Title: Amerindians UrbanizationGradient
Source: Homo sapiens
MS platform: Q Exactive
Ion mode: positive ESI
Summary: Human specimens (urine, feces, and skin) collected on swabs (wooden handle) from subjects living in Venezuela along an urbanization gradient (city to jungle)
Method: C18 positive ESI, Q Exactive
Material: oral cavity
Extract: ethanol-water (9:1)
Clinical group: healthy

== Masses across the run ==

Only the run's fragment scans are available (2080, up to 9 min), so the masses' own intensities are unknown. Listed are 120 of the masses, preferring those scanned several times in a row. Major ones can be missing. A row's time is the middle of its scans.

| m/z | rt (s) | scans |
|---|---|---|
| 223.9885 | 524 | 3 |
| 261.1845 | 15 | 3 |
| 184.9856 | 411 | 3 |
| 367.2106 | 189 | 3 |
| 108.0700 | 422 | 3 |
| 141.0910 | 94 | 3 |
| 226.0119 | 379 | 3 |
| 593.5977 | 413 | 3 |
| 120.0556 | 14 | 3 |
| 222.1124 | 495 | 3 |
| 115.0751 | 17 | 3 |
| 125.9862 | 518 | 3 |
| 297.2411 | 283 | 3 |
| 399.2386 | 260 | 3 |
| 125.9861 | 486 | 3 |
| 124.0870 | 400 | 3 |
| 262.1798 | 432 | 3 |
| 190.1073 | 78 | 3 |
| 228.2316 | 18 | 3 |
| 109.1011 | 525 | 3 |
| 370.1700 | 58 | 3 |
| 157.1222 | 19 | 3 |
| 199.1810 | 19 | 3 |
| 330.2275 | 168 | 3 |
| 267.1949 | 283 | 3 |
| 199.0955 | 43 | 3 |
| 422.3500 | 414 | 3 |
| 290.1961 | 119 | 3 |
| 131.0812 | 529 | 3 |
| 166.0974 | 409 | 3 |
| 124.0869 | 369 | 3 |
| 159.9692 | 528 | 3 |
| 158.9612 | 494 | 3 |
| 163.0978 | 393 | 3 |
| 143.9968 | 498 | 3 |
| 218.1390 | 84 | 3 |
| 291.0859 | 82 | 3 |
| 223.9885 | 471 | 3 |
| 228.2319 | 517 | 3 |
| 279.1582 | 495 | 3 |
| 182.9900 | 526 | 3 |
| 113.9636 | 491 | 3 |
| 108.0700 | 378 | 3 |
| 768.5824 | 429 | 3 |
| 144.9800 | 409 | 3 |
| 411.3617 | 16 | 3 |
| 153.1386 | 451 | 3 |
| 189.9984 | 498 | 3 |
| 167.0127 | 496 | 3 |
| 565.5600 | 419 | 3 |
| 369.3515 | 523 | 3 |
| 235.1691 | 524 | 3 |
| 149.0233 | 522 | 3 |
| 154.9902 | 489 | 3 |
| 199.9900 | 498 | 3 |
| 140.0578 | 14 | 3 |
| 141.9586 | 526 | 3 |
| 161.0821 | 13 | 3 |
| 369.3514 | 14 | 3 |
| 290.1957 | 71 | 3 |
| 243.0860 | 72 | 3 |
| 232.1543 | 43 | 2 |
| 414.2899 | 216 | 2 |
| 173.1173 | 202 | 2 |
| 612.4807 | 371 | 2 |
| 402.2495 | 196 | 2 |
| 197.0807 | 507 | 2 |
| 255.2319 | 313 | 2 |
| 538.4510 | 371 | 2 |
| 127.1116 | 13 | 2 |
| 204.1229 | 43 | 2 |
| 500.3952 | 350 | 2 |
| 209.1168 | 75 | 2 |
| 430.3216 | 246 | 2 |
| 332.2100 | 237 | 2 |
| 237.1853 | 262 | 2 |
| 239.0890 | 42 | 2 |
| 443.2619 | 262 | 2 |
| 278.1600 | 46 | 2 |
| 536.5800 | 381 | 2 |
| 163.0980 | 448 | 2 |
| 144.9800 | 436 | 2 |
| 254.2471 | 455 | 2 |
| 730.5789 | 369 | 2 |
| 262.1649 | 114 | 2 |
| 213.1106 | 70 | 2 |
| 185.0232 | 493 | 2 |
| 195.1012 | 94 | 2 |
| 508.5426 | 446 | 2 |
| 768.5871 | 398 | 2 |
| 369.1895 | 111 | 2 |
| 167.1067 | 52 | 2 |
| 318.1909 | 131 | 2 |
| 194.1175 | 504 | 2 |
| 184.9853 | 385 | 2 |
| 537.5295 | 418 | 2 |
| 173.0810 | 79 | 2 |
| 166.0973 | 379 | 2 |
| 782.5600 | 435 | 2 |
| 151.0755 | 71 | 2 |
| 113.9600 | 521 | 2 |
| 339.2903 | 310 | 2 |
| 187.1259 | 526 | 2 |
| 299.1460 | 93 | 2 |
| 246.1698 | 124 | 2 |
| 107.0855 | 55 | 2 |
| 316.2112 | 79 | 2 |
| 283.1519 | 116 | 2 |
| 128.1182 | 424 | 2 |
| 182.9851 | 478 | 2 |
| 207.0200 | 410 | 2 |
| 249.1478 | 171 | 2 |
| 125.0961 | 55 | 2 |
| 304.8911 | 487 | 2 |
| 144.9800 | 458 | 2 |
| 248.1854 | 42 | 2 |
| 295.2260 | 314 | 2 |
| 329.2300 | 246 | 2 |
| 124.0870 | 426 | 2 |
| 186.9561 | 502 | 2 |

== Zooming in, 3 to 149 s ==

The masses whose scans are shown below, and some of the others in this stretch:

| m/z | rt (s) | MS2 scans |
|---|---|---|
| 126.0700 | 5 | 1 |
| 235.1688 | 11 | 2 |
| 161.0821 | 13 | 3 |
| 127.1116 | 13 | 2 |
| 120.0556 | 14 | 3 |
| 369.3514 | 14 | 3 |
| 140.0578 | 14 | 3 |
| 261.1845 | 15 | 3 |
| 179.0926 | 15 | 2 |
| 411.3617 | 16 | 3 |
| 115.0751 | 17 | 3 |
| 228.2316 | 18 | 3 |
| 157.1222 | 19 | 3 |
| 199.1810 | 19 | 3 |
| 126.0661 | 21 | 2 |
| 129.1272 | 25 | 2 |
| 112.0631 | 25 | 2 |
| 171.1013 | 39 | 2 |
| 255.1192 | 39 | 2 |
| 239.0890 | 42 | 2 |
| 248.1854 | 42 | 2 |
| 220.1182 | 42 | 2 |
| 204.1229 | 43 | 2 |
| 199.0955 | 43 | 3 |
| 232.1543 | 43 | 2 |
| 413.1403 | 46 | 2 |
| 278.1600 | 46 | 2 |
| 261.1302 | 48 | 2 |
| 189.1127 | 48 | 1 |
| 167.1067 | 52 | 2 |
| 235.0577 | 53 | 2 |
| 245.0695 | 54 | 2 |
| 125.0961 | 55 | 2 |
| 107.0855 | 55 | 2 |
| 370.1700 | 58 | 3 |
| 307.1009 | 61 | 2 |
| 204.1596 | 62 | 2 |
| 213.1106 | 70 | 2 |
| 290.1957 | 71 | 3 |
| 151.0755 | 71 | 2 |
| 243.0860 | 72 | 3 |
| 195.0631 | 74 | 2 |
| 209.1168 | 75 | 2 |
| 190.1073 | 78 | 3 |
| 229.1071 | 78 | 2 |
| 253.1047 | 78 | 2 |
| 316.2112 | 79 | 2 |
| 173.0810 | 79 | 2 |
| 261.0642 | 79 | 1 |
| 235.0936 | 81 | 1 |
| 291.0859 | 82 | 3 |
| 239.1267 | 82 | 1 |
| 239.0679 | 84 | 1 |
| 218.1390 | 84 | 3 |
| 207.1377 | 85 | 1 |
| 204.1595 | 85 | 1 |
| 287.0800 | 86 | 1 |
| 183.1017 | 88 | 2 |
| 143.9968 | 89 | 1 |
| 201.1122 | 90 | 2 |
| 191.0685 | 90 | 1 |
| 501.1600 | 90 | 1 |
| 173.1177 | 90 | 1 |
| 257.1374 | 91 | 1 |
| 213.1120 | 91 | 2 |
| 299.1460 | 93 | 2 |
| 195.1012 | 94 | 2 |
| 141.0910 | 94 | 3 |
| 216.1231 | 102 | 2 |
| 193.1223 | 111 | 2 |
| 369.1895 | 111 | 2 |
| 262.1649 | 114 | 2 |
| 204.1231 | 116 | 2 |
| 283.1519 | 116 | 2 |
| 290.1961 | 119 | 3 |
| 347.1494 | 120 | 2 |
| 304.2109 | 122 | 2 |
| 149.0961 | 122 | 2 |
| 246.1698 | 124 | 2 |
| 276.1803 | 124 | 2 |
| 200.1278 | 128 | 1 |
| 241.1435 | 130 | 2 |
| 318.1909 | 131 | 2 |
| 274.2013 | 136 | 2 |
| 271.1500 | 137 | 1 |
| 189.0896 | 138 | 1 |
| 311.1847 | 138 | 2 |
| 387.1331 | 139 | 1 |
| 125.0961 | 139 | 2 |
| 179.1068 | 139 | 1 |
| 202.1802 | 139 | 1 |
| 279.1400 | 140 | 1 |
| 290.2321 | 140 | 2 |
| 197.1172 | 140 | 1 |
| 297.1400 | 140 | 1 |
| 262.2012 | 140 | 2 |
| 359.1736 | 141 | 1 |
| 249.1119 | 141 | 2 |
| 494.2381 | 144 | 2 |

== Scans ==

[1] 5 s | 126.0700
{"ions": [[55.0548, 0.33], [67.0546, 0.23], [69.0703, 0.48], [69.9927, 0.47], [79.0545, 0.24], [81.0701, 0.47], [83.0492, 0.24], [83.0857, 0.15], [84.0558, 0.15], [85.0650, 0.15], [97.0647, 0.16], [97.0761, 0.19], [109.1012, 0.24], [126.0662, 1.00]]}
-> Low-mass fragments fit 55.0548 C4H7+.

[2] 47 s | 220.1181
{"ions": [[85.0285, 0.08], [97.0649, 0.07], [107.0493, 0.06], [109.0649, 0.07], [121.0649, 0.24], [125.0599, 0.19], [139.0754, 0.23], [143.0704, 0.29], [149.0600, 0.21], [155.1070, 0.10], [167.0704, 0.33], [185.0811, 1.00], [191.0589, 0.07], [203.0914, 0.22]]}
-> Ion formula C9H18NO5+; adduct and structure open.
Peak formulas, by exact mass: 203.0914 = C9H15O5+ loss of NH3; 185.0811 = C9H13O4+ loss of H2O + NH3; 167.0704 = C9H11O3+ loss of 2 H2O + NH3; 149.0600 = C9H9O2+; 143.0704 = C7H11O3+ loss of C2H7NO2; 139.0754 = C8H11O2+; 125.0599 = C7H9O2+; 121.0649 = C8H9O+; 109.0649 = C7H9O+; 107.0493 = C7H7O+; 97.0649 = C6H9O+; 85.0285 = C4H5O2+

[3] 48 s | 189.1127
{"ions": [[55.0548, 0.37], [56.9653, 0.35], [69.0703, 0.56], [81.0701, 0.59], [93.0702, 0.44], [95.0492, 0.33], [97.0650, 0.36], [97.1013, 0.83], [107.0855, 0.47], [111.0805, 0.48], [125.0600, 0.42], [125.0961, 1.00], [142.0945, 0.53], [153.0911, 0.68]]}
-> C9H17O4+; most likely C9H16O4 as [M+H]+. No structure assigned.
Peak formulas, by exact mass: 153.0911 = C9H13O2+ loss of 2 H2O; 125.0600 = C7H9O2+; 111.0805 = C7H11O+ loss of C2H6O3; 107.0855 = C8H11+; 97.1013 = C7H13+ loss of C2H4O4; 97.0650 = C6H9O+ loss of C3H8O3; 95.0492 = C6H7O+; 93.0702 = C7H9+; 81.0701 = C6H9+; 69.0703 = C5H9+; 55.0548 = C4H7+

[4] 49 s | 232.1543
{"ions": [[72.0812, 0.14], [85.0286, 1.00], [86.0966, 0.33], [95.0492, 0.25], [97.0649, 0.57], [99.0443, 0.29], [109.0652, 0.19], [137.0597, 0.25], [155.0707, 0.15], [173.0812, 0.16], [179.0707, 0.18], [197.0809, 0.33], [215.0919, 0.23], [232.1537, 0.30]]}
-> acylcarnitine; CAR 4:0; C11H21NO4; [M+H]+.
Peak formulas, by exact mass: 232.1537 = C11H22NO4+ (precursor); 173.0812 = C8H13O4+ loss of C3H9N; 155.0707 = C8H11O3+; 137.0597 = C8H9O2+; 109.0652 = C7H9O+; 99.0443 = C5H7O2+; 97.0649 = C6H9O+; 95.0492 = C6H7O+; 86.0966 = C5H12N+; 85.0286 = C4H5O2+; 72.0812 = C4H10N+

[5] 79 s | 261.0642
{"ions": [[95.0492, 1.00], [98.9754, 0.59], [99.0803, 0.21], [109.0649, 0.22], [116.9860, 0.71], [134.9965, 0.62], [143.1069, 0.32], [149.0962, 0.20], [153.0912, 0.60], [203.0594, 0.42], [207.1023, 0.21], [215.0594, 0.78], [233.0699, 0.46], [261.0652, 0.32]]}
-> Reads as calcium adduct ion (CaC9H17O6+).

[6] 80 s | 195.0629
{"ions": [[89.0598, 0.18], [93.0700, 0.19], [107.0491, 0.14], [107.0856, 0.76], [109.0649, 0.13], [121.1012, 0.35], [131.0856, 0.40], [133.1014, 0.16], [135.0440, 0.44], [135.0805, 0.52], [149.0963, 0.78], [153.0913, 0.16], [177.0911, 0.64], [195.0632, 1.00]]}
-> Best ion formula, uncertain: C8H12NaO4+.

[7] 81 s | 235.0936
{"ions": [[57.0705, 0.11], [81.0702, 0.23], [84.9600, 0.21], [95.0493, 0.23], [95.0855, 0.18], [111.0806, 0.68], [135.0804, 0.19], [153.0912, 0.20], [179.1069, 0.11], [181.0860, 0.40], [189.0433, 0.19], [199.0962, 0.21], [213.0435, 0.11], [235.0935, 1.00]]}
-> Best ion formula, uncertain: C11H16NaO4+.
Peak formulas, by exact mass: 235.0935 = C11H16NaO4+ (precursor); 199.0962 = C10H15O4+ loss of CHNa; 181.0860 = C10H13O3+ loss of CH3NaO; 153.0912 = C9H13O2+ loss of C2H3NaO2; 111.0806 = C7H11O+; 95.0855 = C7H11+; 95.0493 = C6H7O+; 81.0702 = C6H9+; 57.0705 = C4H9+

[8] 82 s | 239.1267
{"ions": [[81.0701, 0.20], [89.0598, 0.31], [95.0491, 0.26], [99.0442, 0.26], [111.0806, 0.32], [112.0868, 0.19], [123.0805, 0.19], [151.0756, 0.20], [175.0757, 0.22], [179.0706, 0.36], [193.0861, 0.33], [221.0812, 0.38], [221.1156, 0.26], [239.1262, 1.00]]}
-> Precursor loses H2O to 221.1156, C2H6O to 193.0861. Low-mass fragments fit 112.0868 C5H10N3+, 99.0442 C5H7O2+, 89.0598 C4H9O2+, 81.0701 C6H9+. Commonly read as 89.0598 (polyethylene glycol unit), though other structures fit.

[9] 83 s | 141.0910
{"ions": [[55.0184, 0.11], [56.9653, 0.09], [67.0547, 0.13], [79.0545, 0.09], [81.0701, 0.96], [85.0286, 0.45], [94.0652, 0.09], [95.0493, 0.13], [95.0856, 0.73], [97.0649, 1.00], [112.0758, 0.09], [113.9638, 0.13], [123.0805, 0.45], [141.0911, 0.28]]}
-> Ion formula C8H13O2+; adduct and structure open.
Peak formulas, by exact mass: 141.0911 = C8H13O2+ (precursor); 97.0649 = C6H9O+ loss of C2H4O; 95.0856 = C7H11+ loss of CH2O2; 95.0493 = C6H7O+ loss of C2H6O; 85.0286 = C4H5O2+ loss of C4H8; 81.0701 = C6H9+ loss of C2H4O2; 79.0545 = C6H7+ loss of C2H6O2; 67.0547 = C5H7+ loss of C3H6O2; 55.0184 = C3H3O+ loss of C5H10O

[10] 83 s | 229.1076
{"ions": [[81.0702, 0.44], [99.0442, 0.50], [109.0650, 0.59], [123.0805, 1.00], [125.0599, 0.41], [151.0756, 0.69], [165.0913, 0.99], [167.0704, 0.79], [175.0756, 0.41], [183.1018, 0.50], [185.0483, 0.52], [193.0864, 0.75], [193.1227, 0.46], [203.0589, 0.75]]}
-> C11H17O5+; most likely C11H16O5 as [M+H]+. No structure assigned.
Peak formulas, by exact mass: 193.0864 = C11H13O3+ loss of 2 H2O; 183.1018 = C10H15O3+ loss of CH2O2; 175.0756 = C11H11O2+ loss of 3 H2O; 167.0704 = C9H11O3+ loss of C2H6O2; 165.0913 = C10H13O2+ loss of CH2O2 + H2O; 151.0756 = C9H11O2+ loss of C2H6O3; 125.0599 = C7H9O2+; 109.0650 = C7H9O+; 99.0442 = C5H7O2+; 81.0702 = C6H9+

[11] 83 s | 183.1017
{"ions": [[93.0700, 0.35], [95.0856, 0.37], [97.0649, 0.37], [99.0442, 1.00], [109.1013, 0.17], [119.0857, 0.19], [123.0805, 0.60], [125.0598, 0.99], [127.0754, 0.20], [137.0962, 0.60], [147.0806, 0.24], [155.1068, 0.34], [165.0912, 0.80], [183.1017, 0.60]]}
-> Ion formula C10H15O3+; adduct and structure open.
Peak formulas, by exact mass: 183.1017 = C10H15O3+ (precursor); 165.0912 = C10H13O2+ loss of H2O; 155.1068 = C9H15O2+ loss of CO; 147.0806 = C10H11O+ loss of 2 H2O; 137.0962 = C9H13O+ loss of CH2O2; 127.0754 = C7H11O2+ loss of C3H4O; 125.0598 = C7H9O2+ loss of C3H6O; 119.0857 = C9H11+ loss of CH2O2 + H2O; 109.1013 = C8H13+ loss of C2H2O3; 99.0442 = C5H7O2+ loss of C5H8O; 97.0649 = C6H9O+ loss of C4H6O2; 95.0856 = C7H11+ loss of C3H4O3; 93.0700 = C7H9+ loss of C3H6O3

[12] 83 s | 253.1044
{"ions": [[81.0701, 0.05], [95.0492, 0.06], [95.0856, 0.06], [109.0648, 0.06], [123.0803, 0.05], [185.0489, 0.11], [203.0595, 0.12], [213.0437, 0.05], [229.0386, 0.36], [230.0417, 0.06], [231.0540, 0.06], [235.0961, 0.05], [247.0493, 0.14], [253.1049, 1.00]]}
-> C11H18NaO5+; most likely C11H18O5 as [M+Na]+. No structure assigned.

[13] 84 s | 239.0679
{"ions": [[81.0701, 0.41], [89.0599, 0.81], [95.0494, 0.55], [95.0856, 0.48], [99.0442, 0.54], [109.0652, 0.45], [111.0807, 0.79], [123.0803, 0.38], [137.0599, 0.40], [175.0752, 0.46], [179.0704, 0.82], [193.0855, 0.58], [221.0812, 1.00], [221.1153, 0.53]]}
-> Low-mass fragments fit 111.0807 C7H11O+, 109.0652 C7H9O+, 99.0442 C5H7O2+, 95.0856 C7H11+, 95.0494 C6H7O+, 89.0599 C4H9O2+, 81.0701 C6H9+. Commonly read as 89.0599 (polyethylene glycol unit), though other structures fit.

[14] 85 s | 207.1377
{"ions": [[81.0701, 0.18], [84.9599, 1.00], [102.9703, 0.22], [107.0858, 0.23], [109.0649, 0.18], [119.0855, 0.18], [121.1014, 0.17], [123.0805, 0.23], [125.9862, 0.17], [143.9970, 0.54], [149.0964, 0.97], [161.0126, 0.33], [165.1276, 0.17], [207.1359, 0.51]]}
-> Precursor loses C2H2O to 165.1276. Low-mass fragments fit 149.0964 C10H13O+, 119.0855 C9H11+, 107.0858 C8H11+, 81.0701 C6H9+.

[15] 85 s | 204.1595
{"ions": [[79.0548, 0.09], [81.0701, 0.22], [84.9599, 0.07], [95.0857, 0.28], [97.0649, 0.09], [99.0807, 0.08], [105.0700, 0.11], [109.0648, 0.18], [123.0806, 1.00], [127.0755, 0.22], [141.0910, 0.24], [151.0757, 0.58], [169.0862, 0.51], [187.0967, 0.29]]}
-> C10H22NO3+; most likely C10H18O3 as [M+NH4]+. No structure assigned.
Peak formulas, by exact mass: 141.0910 = C8H13O2+; 127.0755 = C7H11O2+; 109.0648 = C7H9O+; 105.0700 = C8H9+; 99.0807 = C6H11O+; 97.0649 = C6H9O+; 95.0857 = C7H11+; 81.0701 = C6H9+; 79.0548 = C6H7+

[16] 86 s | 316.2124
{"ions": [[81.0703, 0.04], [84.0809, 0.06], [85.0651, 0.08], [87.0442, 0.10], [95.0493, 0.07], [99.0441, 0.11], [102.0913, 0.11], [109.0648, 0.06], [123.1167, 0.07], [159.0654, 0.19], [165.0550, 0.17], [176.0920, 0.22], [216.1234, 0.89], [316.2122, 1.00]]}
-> Tentatively COC(=O)CCC(=O)OCCN1C(C)(C)CC(O)CC1(C)C (C16H29NO5, [M+H]+).
Peak formulas, by exact mass: 316.2122 = C16H30NO5+ (precursor); 216.1234 = C10H18NO4+; 176.0920 = C7H14NO4+; 165.0550 = C9H9O3+; 159.0654 = C7H11O4+; 123.1167 = C9H15+; 109.0648 = C7H9O+; 102.0913 = C5H12NO+; 99.0441 = C5H7O2+; 95.0493 = C6H7O+; 87.0442 = C4H7O2+; 85.0651 = C5H9O+; 84.0809 = C5H10N+; 81.0703 = C6H9+
Structure candidates for C16H29NO5 [M+H]+, most likely first: COC(=O)CCC(=O)OCCN1C(C)(C)CC(O)CC1(C)C (62%); C=C(CC(=O)OC)OOCCN1C(C)(C)CC(O)CC1(C)C (6%); COC(=O)CCC(=O)OCCN1C(C)(C)CCC(O)C1(C)C (3%); other (29%)

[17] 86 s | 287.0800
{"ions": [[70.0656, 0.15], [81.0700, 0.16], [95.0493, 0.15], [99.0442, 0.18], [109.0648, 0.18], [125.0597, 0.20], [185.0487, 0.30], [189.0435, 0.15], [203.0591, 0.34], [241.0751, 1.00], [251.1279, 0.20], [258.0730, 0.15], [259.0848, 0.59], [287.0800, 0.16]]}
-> Reads as metal adduct ion.

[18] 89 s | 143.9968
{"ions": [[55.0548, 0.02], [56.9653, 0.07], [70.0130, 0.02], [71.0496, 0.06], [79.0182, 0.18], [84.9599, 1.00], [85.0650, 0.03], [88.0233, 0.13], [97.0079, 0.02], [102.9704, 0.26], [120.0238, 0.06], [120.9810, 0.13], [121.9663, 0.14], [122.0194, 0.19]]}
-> Reads as inorganic or metal-containing ion. A better scan would help confirm this.

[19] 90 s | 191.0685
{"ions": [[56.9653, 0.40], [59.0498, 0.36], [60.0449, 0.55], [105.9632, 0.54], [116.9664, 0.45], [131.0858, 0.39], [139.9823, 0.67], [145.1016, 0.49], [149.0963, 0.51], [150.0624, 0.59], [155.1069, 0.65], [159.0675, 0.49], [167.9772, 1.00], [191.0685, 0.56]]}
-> Best ion formula, uncertain: C9H12NaO3+. A better scan would help confirm this. Much of the strong signal is not assigned to this ion.

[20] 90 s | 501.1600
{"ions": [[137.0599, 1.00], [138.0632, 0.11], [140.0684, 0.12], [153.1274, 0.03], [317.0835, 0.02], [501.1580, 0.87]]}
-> Tentatively Kelampayoside A, COc1cc(OC2OC(COC3OCC(O)(CO)C3O)C(O)C(O)C2O)cc(OC)c1OC or a related isomer (C20H30O13, [M+Na]+).
Peak formulas, by exact mass: 501.1580 = C20H30NaO13+ (precursor); 137.0599 = C8H9O2+
Structure candidates for C20H30O13 [M+Na]+, most likely first: Kelampayoside A, COc1cc(OC2OC(COC3OCC(O)(CO)C3O)C(O)C(O)C2O)cc(OC)c1OC (14%); COc1cc(OC2OC(COC3OCC(O)C(O)C3O)C(O)C(O)C2O)cc(OC)c1OC (4%); other (82%)

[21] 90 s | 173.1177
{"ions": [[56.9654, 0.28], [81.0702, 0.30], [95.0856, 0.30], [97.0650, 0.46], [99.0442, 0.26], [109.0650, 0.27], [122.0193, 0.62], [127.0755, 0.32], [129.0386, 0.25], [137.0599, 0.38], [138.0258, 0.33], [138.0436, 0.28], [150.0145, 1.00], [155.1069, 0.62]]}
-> C9H17O3+; most likely C9H16O3 as [M+H]+. No structure assigned.
Peak formulas, by exact mass: 155.1069 = C9H15O2+ loss of H2O; 127.0755 = C7H11O2+ loss of C2H6O; 109.0650 = C7H9O+; 99.0442 = C5H7O2+ loss of C4H10O; 97.0650 = C6H9O+ loss of C3H8O2; 95.0856 = C7H11+ loss of C2H6O3; 81.0702 = C6H9+ loss of C3H8O3

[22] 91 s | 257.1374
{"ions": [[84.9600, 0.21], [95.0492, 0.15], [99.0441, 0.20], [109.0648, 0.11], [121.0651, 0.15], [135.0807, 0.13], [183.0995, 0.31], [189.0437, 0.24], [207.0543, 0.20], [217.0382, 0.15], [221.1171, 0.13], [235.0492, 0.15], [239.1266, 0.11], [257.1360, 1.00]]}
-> Precursor loses H2O to 239.1266, 2 H2O to 221.1171. Low-mass fragments fit 121.0651 C8H9O+.

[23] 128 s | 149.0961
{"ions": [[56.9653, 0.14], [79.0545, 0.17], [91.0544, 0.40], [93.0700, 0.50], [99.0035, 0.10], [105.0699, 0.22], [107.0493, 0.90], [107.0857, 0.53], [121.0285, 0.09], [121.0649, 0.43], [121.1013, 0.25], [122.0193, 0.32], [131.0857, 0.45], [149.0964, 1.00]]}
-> Ion formula C10H13O+; adduct and structure open.
Peak formulas, by exact mass: 149.0964 = C10H13O+ (precursor); 131.0857 = C10H11+ loss of H2O; 121.0649 = C8H9O+ loss of C2H4; 107.0857 = C8H11+ loss of C2H2O; 107.0493 = C7H7O+ loss of C3H6; 105.0699 = C8H9+ loss of C2H4O; 93.0700 = C7H9+ loss of C3H4O; 91.0544 = C7H7+ loss of C3H6O; 79.0545 = C6H7+ loss of C4H6O

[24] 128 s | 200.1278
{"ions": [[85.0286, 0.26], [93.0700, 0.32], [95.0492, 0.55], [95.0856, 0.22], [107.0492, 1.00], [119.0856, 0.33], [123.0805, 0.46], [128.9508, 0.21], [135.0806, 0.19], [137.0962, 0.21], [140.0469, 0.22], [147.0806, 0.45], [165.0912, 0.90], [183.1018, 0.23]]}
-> Best ion formula, uncertain: C10H18NO3+.
Peak formulas, by exact mass: 183.1018 = C10H15O3+ loss of NH3; 165.0912 = C10H13O2+ loss of H2O + NH3; 147.0806 = C10H11O+ loss of 2 H2O + NH3; 140.0469 = C7H8O3+•; 137.0962 = C9H13O+ loss of CH5NO2; 119.0856 = C9H11+; 107.0492 = C7H7O+; 95.0856 = C7H11+; 95.0492 = C6H7O+; 93.0700 = C7H9+; 85.0286 = C4H5O2+

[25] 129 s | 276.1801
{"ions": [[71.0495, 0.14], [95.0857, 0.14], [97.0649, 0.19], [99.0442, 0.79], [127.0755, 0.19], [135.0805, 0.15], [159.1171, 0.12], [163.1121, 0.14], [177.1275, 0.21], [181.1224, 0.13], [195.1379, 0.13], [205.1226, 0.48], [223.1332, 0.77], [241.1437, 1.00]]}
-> C13H26NO5+; most likely C13H22O5 as [M+NH4]+. No structure assigned.
Peak formulas, by exact mass: 241.1437 = C13H21O4+ loss of H2O + NH3; 223.1332 = C13H19O3+ loss of 2 H2O + NH3; 205.1226 = C13H17O2+; 195.1379 = C12H19O2+; 181.1224 = C11H17O2+; 177.1275 = C12H17O+; 163.1121 = C11H15O+; 159.1171 = C12H15+; 127.0755 = C7H11O2+; 99.0442 = C5H7O2+; 97.0649 = C6H9O+; 95.0857 = C7H11+; 71.0495 = C4H7O+

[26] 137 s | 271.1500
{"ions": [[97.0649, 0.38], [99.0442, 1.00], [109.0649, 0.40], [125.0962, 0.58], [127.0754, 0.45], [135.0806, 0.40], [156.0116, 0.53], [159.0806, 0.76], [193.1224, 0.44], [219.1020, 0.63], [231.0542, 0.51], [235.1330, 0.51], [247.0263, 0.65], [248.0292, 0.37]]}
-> No annotation.

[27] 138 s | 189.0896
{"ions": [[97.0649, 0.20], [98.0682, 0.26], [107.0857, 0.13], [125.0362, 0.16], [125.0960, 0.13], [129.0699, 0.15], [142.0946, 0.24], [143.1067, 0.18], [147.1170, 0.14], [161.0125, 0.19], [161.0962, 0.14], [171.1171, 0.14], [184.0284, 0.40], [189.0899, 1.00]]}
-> Best ion formula, uncertain: C10H14NaO2+.

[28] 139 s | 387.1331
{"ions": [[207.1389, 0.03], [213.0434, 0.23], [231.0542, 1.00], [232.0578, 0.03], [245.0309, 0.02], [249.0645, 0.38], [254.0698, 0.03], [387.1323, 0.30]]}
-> Candidate ion formulas, none certain: C15H23N4O6S+ 0.15.

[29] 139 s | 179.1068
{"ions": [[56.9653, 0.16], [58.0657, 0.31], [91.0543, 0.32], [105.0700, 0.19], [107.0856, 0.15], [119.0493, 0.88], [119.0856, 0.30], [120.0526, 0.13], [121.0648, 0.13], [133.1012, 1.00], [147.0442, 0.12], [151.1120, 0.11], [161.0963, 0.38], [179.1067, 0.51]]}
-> C11H15O2+; most likely C11H14O2 as [M+H]+. No structure assigned.
Peak formulas, by exact mass: 179.1067 = C11H15O2+ (precursor); 161.0963 = C11H13O+ loss of H2O; 151.1120 = C10H15O+ loss of CO; 121.0648 = C8H9O+ loss of C3H6O; 119.0856 = C9H11+ loss of C2H4O2; 119.0493 = C8H7O+ loss of C3H8O; 107.0856 = C8H11+ loss of C3H4O2; 105.0700 = C8H9+ loss of C3H6O2; 91.0543 = C7H7+ loss of C4H8O2

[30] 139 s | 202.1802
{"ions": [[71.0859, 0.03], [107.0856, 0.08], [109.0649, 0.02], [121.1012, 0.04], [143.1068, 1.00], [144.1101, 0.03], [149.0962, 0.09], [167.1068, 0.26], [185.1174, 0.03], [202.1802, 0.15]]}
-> [M]+ of C11H24NO2, probably Hexanoylcholine, CCCCCC(=O)OCC[N+](C)(C)C. Class: Organonitrogen compounds.
Peak formulas, by exact mass: 202.1802 = C11H24NO2+ (precursor); 143.1068 = C8H15O2+ from *CCOC(=O)CCCCC; 107.0856 = C8H11+
Structure candidates for C11H24NO2 [M]+, most likely first: Hexanoylcholine, CCCCCC(=O)OCC[N+](C)(C)C (72%); other (28%)

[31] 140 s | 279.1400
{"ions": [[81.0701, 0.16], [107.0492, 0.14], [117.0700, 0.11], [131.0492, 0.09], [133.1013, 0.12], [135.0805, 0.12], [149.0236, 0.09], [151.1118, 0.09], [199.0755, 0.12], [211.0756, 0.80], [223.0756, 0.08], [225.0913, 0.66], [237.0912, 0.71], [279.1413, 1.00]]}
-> Low-mass fragments fit 117.0700 C9H9+, 81.0701 C6H9+.

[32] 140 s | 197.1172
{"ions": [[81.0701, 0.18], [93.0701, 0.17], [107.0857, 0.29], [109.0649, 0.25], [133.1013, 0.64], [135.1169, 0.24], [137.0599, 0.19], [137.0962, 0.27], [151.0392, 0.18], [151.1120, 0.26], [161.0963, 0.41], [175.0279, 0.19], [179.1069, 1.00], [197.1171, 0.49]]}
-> [M+H]+ of C11H16O3, probably Loliolide, CC1(C)CC(O)CC2(C)OC(=O)C=C12. Class: Benzofurans.
Peak formulas, by exact mass: 197.1171 = C11H17O3+ (precursor); 179.1069 = C11H15O2+ loss of H2O; 161.0963 = C11H13O+ loss of 2 H2O; 151.1120 = C10H15O+ loss of CH2O2; 137.0962 = C9H13O+ loss of C2H4O2; 137.0599 = C8H9O2+ loss of C3H8O; 135.1169 = C10H15+ loss of CH2O3; 109.0649 = C7H9O+ loss of C4H8O2; 107.0857 = C8H11+ loss of C3H6O3; 93.0701 = C7H9+; 81.0701 = C6H9+
Structure candidates for C11H16O3 [M+H]+, most likely first: Loliolide, CC1(C)CC(O)CC2(C)OC(=O)C=C12 (81%); other (19%)

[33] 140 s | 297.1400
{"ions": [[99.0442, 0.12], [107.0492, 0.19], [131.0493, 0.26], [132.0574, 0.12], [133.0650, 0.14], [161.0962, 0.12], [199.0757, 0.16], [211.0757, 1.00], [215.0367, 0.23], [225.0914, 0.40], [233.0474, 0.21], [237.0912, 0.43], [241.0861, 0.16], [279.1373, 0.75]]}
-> Unknown.

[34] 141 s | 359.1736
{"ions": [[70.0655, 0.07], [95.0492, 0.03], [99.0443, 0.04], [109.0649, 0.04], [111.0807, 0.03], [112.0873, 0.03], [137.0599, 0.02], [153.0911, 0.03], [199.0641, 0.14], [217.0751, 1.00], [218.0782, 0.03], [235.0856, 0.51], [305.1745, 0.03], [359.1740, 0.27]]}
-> Reads as metal adduct ion.

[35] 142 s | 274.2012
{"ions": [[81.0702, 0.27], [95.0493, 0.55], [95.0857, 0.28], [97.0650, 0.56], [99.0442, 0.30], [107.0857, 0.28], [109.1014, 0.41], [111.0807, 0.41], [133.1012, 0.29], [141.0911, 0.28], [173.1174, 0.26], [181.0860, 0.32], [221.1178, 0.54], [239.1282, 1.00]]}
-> C14H28NO4+; most likely C14H24O4 as [M+NH4]+. No structure assigned.
Peak formulas, by exact mass: 173.1174 = C9H17O3+; 141.0911 = C8H13O2+; 111.0807 = C7H11O+; 109.1014 = C8H13+; 107.0857 = C8H11+; 99.0442 = C5H7O2+; 97.0650 = C6H9O+; 95.0857 = C7H11+; 95.0493 = C6H7O+; 81.0702 = C6H9+

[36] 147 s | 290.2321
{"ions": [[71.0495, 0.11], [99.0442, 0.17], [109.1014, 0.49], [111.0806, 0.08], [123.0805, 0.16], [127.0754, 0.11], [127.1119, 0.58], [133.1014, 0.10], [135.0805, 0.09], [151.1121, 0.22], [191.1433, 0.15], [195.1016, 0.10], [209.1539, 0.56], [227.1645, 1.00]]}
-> C15H32NO4+; most likely C15H28O4 as [M+NH4]+. No structure assigned.
Peak formulas, by exact mass: 227.1645 = C13H23O3+; 209.1539 = C13H21O2+; 191.1433 = C13H19O+; 151.1121 = C10H15O+; 127.1119 = C8H15O+; 127.0754 = C7H11O2+; 111.0806 = C7H11O+; 109.1014 = C8H13+; 99.0442 = C5H7O2+; 71.0495 = C4H7O+

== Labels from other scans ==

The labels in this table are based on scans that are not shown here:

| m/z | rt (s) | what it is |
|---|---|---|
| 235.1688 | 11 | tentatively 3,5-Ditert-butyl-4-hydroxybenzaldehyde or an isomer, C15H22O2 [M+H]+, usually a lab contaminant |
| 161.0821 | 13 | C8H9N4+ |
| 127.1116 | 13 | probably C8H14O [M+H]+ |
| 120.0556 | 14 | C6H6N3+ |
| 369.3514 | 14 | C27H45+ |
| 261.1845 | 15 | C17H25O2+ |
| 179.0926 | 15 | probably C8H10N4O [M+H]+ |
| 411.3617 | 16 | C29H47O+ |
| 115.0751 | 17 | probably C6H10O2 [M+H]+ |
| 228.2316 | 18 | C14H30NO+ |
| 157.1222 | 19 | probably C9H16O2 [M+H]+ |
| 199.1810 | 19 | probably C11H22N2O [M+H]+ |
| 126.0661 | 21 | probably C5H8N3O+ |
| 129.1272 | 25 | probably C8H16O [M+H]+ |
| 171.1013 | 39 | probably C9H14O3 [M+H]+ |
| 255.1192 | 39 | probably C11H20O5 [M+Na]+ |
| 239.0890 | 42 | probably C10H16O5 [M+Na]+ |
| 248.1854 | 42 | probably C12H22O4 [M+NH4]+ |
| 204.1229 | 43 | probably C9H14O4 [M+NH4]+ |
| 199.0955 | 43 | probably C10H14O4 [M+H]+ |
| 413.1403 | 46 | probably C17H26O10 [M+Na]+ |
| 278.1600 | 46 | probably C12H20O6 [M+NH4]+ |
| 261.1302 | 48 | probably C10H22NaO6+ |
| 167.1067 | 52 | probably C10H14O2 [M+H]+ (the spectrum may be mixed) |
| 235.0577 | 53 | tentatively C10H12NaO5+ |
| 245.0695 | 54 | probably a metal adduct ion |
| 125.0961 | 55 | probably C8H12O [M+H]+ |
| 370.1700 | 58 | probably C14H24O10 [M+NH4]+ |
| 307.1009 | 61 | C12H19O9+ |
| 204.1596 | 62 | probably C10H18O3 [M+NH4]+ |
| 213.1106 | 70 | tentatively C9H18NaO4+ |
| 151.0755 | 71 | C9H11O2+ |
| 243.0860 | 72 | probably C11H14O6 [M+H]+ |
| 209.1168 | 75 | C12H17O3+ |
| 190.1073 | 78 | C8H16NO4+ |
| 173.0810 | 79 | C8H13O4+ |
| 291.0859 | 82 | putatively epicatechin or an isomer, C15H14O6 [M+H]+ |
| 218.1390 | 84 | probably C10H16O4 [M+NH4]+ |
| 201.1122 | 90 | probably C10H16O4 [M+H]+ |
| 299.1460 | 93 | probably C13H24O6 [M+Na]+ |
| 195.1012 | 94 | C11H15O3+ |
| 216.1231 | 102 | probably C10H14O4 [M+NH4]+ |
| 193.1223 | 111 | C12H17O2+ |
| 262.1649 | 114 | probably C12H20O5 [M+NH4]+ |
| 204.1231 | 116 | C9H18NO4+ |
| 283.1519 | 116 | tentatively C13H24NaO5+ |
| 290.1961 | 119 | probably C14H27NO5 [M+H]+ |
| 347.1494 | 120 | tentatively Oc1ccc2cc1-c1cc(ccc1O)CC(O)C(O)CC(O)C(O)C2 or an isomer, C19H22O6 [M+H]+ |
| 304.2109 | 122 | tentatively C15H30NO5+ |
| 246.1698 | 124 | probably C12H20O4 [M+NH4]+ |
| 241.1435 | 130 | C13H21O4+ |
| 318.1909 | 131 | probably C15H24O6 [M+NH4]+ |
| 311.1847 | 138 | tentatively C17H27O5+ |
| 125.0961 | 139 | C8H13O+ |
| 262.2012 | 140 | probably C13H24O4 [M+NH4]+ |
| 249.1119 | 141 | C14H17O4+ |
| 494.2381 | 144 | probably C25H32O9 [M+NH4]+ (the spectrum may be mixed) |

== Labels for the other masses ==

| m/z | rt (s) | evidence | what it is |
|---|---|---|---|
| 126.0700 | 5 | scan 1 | unknown |
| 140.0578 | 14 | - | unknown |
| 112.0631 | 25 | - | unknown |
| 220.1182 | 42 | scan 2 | C9H18NO5+ |
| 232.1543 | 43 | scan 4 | CAR 4:0, C11H21NO4 [M+H]+ |
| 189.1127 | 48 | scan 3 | probably C9H16O4 [M+H]+ |
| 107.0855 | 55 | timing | probably [M+H-H2O]+ of the molecule that gives 125.0961 (C8H12O) |
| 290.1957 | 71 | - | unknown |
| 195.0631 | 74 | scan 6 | tentatively C8H12NaO4+ |
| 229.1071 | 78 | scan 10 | probably C11H16O5 [M+H]+ |
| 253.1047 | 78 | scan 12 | probably C11H18O5 [M+Na]+ |
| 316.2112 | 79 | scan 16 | tentatively COC(=O)CCC(=O)OCCN1C(C)(C)CC(O)CC1(C)C, C16H29NO5 [M+H]+, usually a lab contaminant |
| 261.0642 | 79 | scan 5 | probably a calcium adduct ion |
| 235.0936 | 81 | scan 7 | tentatively C11H16NaO4+ |
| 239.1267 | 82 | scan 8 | unknown |
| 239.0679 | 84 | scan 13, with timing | probably [M+K]+ of the molecule that gives 218.1390 (C10H16O4) |
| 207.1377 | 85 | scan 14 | unknown |
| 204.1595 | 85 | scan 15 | probably C10H18O3 [M+NH4]+ |
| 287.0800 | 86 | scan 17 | probably a metal adduct ion |
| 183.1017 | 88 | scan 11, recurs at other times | C10H15O3+ (perhaps background, or a peak's tail) |
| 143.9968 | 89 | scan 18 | probably an inorganic or metal-containing ion |
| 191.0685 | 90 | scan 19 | tentatively C9H12NaO3+ (the spectrum may be mixed) |
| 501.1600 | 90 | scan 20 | tentatively Kelampayoside A or an isomer, C20H30O13 [M+Na]+ |
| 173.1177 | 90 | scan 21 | probably C9H16O3 [M+H]+ |
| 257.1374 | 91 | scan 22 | unknown |
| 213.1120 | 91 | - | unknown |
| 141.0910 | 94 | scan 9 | C8H13O2+ |
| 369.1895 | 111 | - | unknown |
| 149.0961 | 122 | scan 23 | C10H13O+ |
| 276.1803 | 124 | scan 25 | probably C13H22O5 [M+NH4]+ |
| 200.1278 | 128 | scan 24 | tentatively C10H18NO3+ |
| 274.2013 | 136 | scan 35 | probably C14H24O4 [M+NH4]+ |
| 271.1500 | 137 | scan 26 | unknown |
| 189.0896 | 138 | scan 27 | tentatively C10H14NaO2+ |
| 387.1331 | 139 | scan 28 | unknown |
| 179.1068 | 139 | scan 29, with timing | probably [M+H-H2O]+ of the molecule that gives 197.1172 (likely Loliolide) |
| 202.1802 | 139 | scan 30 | likely Hexanoylcholine, C11H24NO2 [M]+ |
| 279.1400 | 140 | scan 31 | unknown |
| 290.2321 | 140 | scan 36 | probably C15H28O4 [M+NH4]+ |
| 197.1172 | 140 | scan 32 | likely Loliolide, C11H16O3 [M+H]+ |
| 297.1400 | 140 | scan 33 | unknown |
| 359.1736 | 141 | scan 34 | probably a metal adduct ion |

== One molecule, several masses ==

- At 55 s, 2 masses probably come from one molecule, C8H12O: 125.0961 [M+H]+ and 107.0855 [M+H-H2O]+.
- At 84 s, 2 masses probably come from one molecule, C10H16O4: 218.1390 [M+NH4]+ and 239.0679 [M+K]+.
- At 140 s, 2 masses probably come from one molecule, likely Loliolide (C11H16O3): 197.1172 [M+H]+ and 179.1068 [M+H-H2O]+.